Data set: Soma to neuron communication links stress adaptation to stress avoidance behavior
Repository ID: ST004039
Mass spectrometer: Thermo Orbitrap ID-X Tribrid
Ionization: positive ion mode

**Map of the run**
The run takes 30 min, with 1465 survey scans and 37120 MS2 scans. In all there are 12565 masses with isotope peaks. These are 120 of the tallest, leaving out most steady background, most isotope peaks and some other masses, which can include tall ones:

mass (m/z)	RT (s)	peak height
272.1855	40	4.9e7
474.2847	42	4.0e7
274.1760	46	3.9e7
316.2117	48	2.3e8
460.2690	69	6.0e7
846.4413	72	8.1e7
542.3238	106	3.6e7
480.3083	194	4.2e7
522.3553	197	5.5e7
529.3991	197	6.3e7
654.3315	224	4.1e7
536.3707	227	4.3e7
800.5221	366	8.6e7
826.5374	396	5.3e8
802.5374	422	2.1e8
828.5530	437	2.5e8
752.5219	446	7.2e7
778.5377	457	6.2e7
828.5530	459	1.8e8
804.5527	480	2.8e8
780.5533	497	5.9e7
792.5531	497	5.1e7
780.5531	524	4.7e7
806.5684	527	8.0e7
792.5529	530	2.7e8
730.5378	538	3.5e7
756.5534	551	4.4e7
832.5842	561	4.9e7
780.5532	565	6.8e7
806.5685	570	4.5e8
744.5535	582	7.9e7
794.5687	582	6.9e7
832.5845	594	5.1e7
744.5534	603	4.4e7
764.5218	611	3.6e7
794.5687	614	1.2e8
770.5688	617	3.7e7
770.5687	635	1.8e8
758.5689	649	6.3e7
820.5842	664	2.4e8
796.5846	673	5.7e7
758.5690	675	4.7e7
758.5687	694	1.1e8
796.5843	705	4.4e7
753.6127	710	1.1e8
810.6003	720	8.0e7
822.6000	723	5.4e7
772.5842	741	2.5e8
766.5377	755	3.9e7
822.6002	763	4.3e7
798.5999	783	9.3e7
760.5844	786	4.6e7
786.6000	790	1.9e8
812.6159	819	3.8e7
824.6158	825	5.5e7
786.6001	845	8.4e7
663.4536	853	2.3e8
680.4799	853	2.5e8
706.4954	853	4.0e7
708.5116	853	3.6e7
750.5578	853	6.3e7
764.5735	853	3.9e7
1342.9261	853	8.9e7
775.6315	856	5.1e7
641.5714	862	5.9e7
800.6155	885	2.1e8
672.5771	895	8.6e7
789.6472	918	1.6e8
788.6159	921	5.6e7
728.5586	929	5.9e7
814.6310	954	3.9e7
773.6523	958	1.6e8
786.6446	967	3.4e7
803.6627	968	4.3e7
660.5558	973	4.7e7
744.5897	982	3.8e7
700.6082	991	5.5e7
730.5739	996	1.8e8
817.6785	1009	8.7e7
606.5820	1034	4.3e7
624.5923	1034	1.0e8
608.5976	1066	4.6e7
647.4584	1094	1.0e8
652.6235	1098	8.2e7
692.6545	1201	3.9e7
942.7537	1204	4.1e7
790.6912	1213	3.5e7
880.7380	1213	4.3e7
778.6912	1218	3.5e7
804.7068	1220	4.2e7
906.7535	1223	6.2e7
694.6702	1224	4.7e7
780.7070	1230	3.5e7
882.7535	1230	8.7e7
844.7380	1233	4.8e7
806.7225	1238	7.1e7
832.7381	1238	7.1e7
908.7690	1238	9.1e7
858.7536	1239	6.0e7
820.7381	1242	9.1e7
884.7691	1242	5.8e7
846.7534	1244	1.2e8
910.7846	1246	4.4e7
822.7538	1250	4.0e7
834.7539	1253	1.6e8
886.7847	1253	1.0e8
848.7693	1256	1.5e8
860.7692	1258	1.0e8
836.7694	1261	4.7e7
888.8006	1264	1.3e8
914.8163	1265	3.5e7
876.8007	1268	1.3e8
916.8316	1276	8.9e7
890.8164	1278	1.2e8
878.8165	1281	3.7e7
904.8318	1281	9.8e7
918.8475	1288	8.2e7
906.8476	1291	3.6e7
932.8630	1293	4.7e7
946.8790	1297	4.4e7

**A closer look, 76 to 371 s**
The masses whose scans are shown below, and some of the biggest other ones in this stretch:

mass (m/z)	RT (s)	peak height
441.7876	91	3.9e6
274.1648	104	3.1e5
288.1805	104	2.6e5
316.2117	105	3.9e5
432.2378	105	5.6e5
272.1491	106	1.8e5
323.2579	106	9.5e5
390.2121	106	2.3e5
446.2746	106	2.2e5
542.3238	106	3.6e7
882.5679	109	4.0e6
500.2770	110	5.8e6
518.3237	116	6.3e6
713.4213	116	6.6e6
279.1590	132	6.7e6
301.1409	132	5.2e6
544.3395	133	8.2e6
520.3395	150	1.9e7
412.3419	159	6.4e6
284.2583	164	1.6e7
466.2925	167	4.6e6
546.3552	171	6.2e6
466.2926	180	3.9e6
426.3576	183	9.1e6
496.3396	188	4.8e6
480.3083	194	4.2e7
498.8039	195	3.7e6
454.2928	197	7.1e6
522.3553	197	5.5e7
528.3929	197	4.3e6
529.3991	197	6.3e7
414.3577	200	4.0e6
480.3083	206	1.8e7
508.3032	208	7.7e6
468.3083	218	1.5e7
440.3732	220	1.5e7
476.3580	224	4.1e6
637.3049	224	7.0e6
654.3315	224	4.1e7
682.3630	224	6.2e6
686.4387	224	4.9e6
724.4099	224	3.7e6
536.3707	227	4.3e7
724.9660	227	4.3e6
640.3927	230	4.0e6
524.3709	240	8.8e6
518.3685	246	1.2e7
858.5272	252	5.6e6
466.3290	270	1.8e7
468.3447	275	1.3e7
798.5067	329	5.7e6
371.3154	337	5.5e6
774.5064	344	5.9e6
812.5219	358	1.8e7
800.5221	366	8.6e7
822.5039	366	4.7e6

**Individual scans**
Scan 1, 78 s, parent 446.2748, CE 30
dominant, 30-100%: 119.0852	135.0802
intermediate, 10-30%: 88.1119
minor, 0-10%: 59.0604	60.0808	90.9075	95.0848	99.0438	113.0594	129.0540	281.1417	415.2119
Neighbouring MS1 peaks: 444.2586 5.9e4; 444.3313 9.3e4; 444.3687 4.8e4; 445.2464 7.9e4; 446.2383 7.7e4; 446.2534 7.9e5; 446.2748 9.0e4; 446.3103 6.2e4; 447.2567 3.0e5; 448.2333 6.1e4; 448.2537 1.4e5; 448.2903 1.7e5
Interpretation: Fragments with one fitting formula: 135.0802 C9H11O+, 129.0540 C6H9O3+, 119.0852 C9H11+, 88.1119 C5H14N+. Ranked ion formulas (unconfirmed): C22H40NO8+ 0.74. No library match. The spectrum may be mixed.

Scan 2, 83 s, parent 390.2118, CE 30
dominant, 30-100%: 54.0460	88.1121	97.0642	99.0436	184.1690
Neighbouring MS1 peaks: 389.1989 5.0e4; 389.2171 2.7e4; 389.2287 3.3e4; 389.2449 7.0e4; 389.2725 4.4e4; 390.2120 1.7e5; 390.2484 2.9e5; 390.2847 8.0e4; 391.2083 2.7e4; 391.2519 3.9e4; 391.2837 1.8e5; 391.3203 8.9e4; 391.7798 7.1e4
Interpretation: Ion formula probably C18H32NO8+. This scan alone may not settle the call. (p = 0.80) The spectrum may be mixed.

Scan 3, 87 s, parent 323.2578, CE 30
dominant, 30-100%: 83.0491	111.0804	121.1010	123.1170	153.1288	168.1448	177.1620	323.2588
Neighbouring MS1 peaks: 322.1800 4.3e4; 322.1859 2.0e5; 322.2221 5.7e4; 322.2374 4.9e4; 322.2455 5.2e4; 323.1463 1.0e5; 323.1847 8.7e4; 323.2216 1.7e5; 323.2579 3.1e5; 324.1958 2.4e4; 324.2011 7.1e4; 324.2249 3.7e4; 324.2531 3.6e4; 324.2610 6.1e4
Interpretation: Fragment formulas: 123.1170 C9H15+, 121.1010 C9H13+, 111.0804 C7H11O+. The ion is C20H35O3+. (p = 0.98)

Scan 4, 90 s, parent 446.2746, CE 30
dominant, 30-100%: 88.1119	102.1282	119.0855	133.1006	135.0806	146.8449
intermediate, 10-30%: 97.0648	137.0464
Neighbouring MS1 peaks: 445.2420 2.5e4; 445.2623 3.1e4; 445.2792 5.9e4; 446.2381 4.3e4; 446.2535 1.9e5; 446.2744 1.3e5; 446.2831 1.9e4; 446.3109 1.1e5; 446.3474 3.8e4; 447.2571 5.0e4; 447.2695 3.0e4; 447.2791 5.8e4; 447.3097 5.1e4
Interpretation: Likely formula C22H39NO8 ([M+H]+, ion C22H40NO8+). This scan alone may not settle the call. (p = 0.84) The spectrum may be mixed.

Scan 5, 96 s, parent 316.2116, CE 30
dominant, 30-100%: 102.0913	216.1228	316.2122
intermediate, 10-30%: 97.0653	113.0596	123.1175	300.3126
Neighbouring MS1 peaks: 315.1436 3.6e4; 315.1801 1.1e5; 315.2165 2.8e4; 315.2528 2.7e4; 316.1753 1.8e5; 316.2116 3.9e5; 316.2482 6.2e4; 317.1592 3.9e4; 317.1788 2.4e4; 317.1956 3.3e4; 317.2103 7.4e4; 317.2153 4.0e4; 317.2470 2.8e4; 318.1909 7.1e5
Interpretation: Tentatively COC(=O)CCC(=O)OCCN1C(C)(C)CC(O)CC1(C)C (C16H29NO5, [M+H]+). (p = 0.66).
Candidates for C16H29NO5 [M+H]+, with the chance of each: 0.66 COC(=O)CCC(=O)OCCN1C(C)(C)CC(O)CC1(C)C; 0.34 other

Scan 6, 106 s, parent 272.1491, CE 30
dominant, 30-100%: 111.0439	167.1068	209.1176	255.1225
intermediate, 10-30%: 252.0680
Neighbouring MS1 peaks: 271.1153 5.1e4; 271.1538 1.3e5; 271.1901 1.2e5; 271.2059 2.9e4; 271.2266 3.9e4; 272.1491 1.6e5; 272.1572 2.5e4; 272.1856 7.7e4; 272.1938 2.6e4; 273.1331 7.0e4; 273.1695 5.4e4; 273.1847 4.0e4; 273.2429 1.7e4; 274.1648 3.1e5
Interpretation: Mass differences fit NH3 to 255.1225. Fragments: 167.1068 C10H15O2+, 111.0439 C6H7O2+. Ion formula probably C13H22NO5+. (p = 0.83)

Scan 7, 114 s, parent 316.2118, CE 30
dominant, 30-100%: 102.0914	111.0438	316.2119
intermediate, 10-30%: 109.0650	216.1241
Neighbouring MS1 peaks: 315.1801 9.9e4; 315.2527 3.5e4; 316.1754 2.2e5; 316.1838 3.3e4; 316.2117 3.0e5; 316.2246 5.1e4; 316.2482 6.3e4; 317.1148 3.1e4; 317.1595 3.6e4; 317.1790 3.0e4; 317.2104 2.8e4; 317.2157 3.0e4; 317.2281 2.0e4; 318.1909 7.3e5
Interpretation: The ion is C16H30NO5+. This scan alone may not settle the call. (p = 0.93) The spectrum may be mixed.
Candidates for C16H29NO5 [M+H]+, with the chance of each: 0.15 COC(=O)CCC(=O)OCCN1C(C)(C)CC(O)CC1(C)C; 0.85 other

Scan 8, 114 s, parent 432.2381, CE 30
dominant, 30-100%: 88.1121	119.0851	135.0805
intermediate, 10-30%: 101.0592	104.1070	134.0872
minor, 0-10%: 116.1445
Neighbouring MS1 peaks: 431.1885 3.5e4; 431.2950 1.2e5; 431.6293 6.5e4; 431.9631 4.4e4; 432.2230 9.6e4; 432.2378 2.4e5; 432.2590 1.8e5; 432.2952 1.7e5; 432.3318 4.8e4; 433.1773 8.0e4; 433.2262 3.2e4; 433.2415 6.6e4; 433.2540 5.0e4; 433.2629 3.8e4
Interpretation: Ion formula probably C24H34NO6+. (p = 0.52) The spectrum may be mixed.

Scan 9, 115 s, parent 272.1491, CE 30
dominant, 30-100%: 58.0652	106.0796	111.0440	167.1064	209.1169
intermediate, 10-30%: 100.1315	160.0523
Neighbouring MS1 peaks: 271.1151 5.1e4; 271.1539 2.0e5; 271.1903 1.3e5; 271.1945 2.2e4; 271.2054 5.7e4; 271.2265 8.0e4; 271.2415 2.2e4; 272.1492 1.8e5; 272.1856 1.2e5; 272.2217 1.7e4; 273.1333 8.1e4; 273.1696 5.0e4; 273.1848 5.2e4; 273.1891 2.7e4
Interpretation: Ion formula probably C13H22NO5+. (p = 0.64)

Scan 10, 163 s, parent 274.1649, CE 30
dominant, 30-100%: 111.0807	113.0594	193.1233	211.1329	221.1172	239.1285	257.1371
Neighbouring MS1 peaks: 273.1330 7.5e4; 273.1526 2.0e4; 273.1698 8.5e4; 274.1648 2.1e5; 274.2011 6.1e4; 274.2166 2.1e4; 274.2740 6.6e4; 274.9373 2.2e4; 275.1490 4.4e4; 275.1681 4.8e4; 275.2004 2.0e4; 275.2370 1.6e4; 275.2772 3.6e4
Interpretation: Mass differences fit NH3 to 257.1371, H2O + NH3 to 239.1285. Likely formula C13H20O5 ([M+NH4]+, ion C13H24NO5+). (p = 0.95).
Candidates for C13H20O5 [M+NH4]+, with the chance of each: 0.19 CC1CC(C)(C2OC(=O)C(C)C(O)C2C)OC1=O; 0.08 CC(=O)C1(C)CC2(O)CC(C)(C(C)=O)OC2(C)O1; 0.73 other

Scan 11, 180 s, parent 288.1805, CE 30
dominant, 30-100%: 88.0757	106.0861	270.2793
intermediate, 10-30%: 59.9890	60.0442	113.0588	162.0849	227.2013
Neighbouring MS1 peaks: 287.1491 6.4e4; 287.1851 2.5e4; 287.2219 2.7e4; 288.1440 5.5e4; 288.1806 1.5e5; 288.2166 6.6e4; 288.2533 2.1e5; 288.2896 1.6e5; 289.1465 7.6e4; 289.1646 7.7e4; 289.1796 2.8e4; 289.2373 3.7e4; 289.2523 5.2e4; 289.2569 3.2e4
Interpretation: Ion formula probably C14H26NO5+. (p = 0.76) The spectrum may be mixed.

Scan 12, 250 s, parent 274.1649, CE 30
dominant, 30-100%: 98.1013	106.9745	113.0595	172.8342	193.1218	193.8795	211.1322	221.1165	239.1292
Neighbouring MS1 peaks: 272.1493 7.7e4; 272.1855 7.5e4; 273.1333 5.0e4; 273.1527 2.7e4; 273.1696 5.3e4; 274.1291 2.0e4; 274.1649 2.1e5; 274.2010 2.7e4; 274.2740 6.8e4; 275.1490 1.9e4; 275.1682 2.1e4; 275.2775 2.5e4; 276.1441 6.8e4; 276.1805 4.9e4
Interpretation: The ion is C13H24NO5+. This scan alone may not settle the call.

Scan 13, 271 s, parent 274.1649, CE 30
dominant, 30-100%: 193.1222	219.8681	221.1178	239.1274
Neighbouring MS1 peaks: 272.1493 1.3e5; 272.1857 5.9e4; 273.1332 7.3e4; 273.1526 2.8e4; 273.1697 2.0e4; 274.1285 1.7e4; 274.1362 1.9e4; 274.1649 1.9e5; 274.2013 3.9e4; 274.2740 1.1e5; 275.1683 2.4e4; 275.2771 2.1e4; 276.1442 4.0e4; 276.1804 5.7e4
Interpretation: Peaks explained: 239.1274 C13H19O4+, 193.1222 C12H17O2+. The ion is C13H24NO5+. (p = 0.94)

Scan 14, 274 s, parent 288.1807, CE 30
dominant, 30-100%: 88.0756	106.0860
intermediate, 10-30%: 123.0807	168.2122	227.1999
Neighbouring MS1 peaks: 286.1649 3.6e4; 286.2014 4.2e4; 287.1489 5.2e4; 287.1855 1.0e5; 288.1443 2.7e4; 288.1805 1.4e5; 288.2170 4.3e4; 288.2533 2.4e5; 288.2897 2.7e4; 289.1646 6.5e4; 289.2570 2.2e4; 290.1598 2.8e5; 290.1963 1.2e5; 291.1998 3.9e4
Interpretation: The ion is C14H26NO5+. (p = 0.97).
Candidates for C14H25NO5 [M+H]+, with the chance of each: 0.16 O=C(O)CC1(CC(=O)N(CCO)CCO)CCCCC1; 0.84 other

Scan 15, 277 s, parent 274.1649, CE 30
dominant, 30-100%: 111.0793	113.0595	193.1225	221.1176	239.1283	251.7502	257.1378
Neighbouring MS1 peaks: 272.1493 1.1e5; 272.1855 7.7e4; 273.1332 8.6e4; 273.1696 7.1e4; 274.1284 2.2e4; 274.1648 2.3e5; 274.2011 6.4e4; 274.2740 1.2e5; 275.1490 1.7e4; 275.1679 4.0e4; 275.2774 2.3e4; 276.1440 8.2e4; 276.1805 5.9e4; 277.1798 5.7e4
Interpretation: Likely formula C13H20O5 ([M+NH4]+, ion C13H24NO5+). (p = 0.94)

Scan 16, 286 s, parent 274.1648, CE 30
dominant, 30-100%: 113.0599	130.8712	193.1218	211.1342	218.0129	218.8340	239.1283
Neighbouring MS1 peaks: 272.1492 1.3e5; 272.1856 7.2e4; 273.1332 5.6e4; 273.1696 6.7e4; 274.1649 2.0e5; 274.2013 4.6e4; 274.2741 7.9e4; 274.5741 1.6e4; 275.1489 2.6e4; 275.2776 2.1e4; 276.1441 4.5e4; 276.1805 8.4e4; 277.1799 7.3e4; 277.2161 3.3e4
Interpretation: Mass differences fit H2O + NH3 to 239.1283. The ion is C13H24NO5+. This scan alone may not settle the call.

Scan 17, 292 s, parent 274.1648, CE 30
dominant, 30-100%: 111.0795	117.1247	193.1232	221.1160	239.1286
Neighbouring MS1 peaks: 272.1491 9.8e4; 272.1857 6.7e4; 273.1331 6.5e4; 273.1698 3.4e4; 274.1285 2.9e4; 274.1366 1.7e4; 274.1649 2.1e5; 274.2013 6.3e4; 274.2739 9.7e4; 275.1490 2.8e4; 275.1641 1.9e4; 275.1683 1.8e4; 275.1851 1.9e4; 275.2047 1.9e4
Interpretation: The ion is C13H24NO5+. This scan alone may not settle the call.

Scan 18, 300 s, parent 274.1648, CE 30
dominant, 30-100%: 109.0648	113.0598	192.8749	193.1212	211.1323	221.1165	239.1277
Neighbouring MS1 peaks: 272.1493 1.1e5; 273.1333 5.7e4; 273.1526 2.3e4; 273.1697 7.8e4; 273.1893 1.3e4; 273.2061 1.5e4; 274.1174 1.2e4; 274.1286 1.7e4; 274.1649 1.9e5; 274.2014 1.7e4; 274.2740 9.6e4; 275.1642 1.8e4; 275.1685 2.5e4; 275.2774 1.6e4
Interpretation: Likely formula C13H20O5 ([M+NH4]+, ion C13H24NO5+). (p = 0.96)

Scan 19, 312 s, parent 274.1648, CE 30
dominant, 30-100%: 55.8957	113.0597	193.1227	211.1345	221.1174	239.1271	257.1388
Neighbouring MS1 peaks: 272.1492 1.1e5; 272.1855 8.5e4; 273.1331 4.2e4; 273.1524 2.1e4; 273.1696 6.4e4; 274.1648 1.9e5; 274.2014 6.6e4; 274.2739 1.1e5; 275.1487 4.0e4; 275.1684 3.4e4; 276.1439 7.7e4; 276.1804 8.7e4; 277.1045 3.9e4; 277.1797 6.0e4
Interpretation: Likely formula C13H20O5 ([M+NH4]+, ion C13H24NO5+). (p = 0.98)

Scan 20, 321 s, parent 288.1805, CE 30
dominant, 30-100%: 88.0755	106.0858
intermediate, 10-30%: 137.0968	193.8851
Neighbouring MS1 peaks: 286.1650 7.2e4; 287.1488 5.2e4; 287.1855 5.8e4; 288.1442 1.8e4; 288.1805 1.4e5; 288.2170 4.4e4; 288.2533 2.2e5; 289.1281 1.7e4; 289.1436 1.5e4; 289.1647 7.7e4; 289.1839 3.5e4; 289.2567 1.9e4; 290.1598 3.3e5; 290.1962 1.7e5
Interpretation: Fragments: 106.0858 C4H12NO2+, 88.0755 C4H10NO+. Ion formula probably C14H26NO5+. (p = 0.79) The spectrum may be mixed.
Candidates for C14H25NO5 [M+H]+, with the chance of each: 0.07 CC(CO)(CO)NC(=O)CC1(C(=O)O)CCCCCC1; 0.03 CC(CO)(CO)NC(=O)CC1(CC(=O)O)CCCCC1; 0.90 other

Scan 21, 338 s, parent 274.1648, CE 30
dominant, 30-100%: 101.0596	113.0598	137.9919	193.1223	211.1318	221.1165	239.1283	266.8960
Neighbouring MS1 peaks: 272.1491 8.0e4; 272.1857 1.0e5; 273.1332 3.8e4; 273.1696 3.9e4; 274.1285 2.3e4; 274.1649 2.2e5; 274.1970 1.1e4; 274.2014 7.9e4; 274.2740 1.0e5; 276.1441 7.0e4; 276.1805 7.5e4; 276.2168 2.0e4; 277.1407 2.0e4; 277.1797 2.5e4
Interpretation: Likely formula C13H20O5 ([M+NH4]+, ion C13H24NO5+). (p = 0.93)

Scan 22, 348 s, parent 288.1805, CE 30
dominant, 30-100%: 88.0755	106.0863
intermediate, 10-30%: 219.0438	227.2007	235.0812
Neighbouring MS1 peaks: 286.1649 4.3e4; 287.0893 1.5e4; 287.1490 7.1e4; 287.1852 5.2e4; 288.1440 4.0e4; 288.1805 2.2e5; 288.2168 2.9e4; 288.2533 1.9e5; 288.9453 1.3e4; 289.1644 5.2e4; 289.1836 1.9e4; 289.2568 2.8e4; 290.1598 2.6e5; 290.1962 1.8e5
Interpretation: Likely formula C14H25NO5 ([M+H]+, ion C14H26NO5+). This scan alone may not settle the call. (p = 0.70) The spectrum may be mixed.
Candidates for C14H25NO5 [M+H]+, with the chance of each: 0.28 O=C(O)CC1(CC(=O)N(CCO)CCO)CCCCC1; 0.72 other

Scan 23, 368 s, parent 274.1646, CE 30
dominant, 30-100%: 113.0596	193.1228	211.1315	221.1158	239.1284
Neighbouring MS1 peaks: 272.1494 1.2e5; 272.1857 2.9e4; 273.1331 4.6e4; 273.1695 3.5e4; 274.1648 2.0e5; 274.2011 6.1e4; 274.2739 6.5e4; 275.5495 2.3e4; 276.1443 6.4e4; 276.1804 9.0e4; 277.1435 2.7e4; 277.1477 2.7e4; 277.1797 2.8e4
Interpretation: Likely formula C13H20O5 ([M+NH4]+, ion C13H24NO5+). (p = 0.84)

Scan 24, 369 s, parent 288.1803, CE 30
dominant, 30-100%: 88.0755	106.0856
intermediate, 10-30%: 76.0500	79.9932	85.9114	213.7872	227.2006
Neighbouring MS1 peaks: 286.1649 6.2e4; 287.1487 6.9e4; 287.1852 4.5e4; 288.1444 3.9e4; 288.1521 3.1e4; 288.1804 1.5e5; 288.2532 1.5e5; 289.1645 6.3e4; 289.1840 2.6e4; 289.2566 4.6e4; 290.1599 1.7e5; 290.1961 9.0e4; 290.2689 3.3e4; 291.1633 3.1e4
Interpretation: The ion is C14H26NO5+. This scan alone may not settle the call. (p = 0.96) The spectrum may be mixed.

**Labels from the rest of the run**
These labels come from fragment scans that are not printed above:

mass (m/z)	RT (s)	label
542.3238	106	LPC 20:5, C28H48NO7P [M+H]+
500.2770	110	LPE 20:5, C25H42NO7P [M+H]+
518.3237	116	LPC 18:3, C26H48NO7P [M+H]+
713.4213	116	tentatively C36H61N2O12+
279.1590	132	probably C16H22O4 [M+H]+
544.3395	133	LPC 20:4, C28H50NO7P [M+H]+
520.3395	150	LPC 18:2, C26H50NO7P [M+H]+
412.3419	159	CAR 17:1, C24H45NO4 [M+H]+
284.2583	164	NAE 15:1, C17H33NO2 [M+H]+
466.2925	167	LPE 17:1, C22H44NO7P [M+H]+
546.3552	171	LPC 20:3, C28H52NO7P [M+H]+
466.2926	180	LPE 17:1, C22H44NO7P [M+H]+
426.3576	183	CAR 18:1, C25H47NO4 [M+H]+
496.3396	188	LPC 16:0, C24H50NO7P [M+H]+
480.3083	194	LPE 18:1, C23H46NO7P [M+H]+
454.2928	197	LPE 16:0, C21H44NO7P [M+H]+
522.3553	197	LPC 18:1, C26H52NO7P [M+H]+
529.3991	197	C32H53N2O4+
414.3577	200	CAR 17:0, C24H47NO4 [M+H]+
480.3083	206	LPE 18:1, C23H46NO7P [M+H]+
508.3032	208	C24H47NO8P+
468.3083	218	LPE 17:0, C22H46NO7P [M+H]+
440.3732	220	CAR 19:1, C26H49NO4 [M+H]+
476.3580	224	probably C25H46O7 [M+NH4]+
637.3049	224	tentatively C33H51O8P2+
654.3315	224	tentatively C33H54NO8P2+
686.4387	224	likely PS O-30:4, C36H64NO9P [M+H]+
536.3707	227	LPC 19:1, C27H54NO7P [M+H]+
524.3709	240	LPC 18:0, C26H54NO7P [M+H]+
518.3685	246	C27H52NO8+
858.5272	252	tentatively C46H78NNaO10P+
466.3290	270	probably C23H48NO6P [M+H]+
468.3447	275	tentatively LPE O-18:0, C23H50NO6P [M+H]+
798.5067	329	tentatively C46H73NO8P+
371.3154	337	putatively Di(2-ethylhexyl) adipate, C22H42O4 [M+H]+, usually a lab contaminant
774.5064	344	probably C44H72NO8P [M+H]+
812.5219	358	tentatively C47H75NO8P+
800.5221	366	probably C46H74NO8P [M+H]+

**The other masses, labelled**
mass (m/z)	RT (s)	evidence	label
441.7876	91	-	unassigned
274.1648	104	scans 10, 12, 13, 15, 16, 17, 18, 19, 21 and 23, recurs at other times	probably C13H20O5 [M+NH4]+ (perhaps background, or a peak's tail)
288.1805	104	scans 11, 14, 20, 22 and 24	probably C14H25NO5 [M+H]+ (the spectrum may be mixed)
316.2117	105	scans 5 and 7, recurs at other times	tentatively COC(=O)CCC(=O)OCCN1C(C)(C)CC(O)CC1(C)C, C16H29NO5 [M+H]+, usually a lab contaminant (perhaps background, or a peak's tail)
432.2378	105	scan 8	tentatively C24H34NO6+ (the spectrum may be mixed)
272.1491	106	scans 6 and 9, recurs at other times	tentatively C13H22NO5+ (perhaps background, or a peak's tail)
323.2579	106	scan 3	C20H35O3+
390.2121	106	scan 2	tentatively C18H32NO8+ (the spectrum may be mixed)
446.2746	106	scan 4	probably C22H39NO8 [M+H]+ (the spectrum may be mixed)
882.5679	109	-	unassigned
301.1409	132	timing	probably [M+Na]+ of the molecule that gives 279.1590 (C16H22O4)
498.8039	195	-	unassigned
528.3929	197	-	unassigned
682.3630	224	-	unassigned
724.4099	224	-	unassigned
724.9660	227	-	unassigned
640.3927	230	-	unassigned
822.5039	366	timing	probably [M+Na]+ of the molecule that gives 800.5221 (C46H74NO8P)

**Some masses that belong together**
- At 132 s, 2 masses probably come from one molecule, C16H22O4: 279.1590 [M+H]+ and 301.1409 [M+Na]+.
- At 366 s, 2 masses probably come from one molecule, C46H74NO8P: 800.5221 [M+H]+ and 822.5039 [M+Na]+.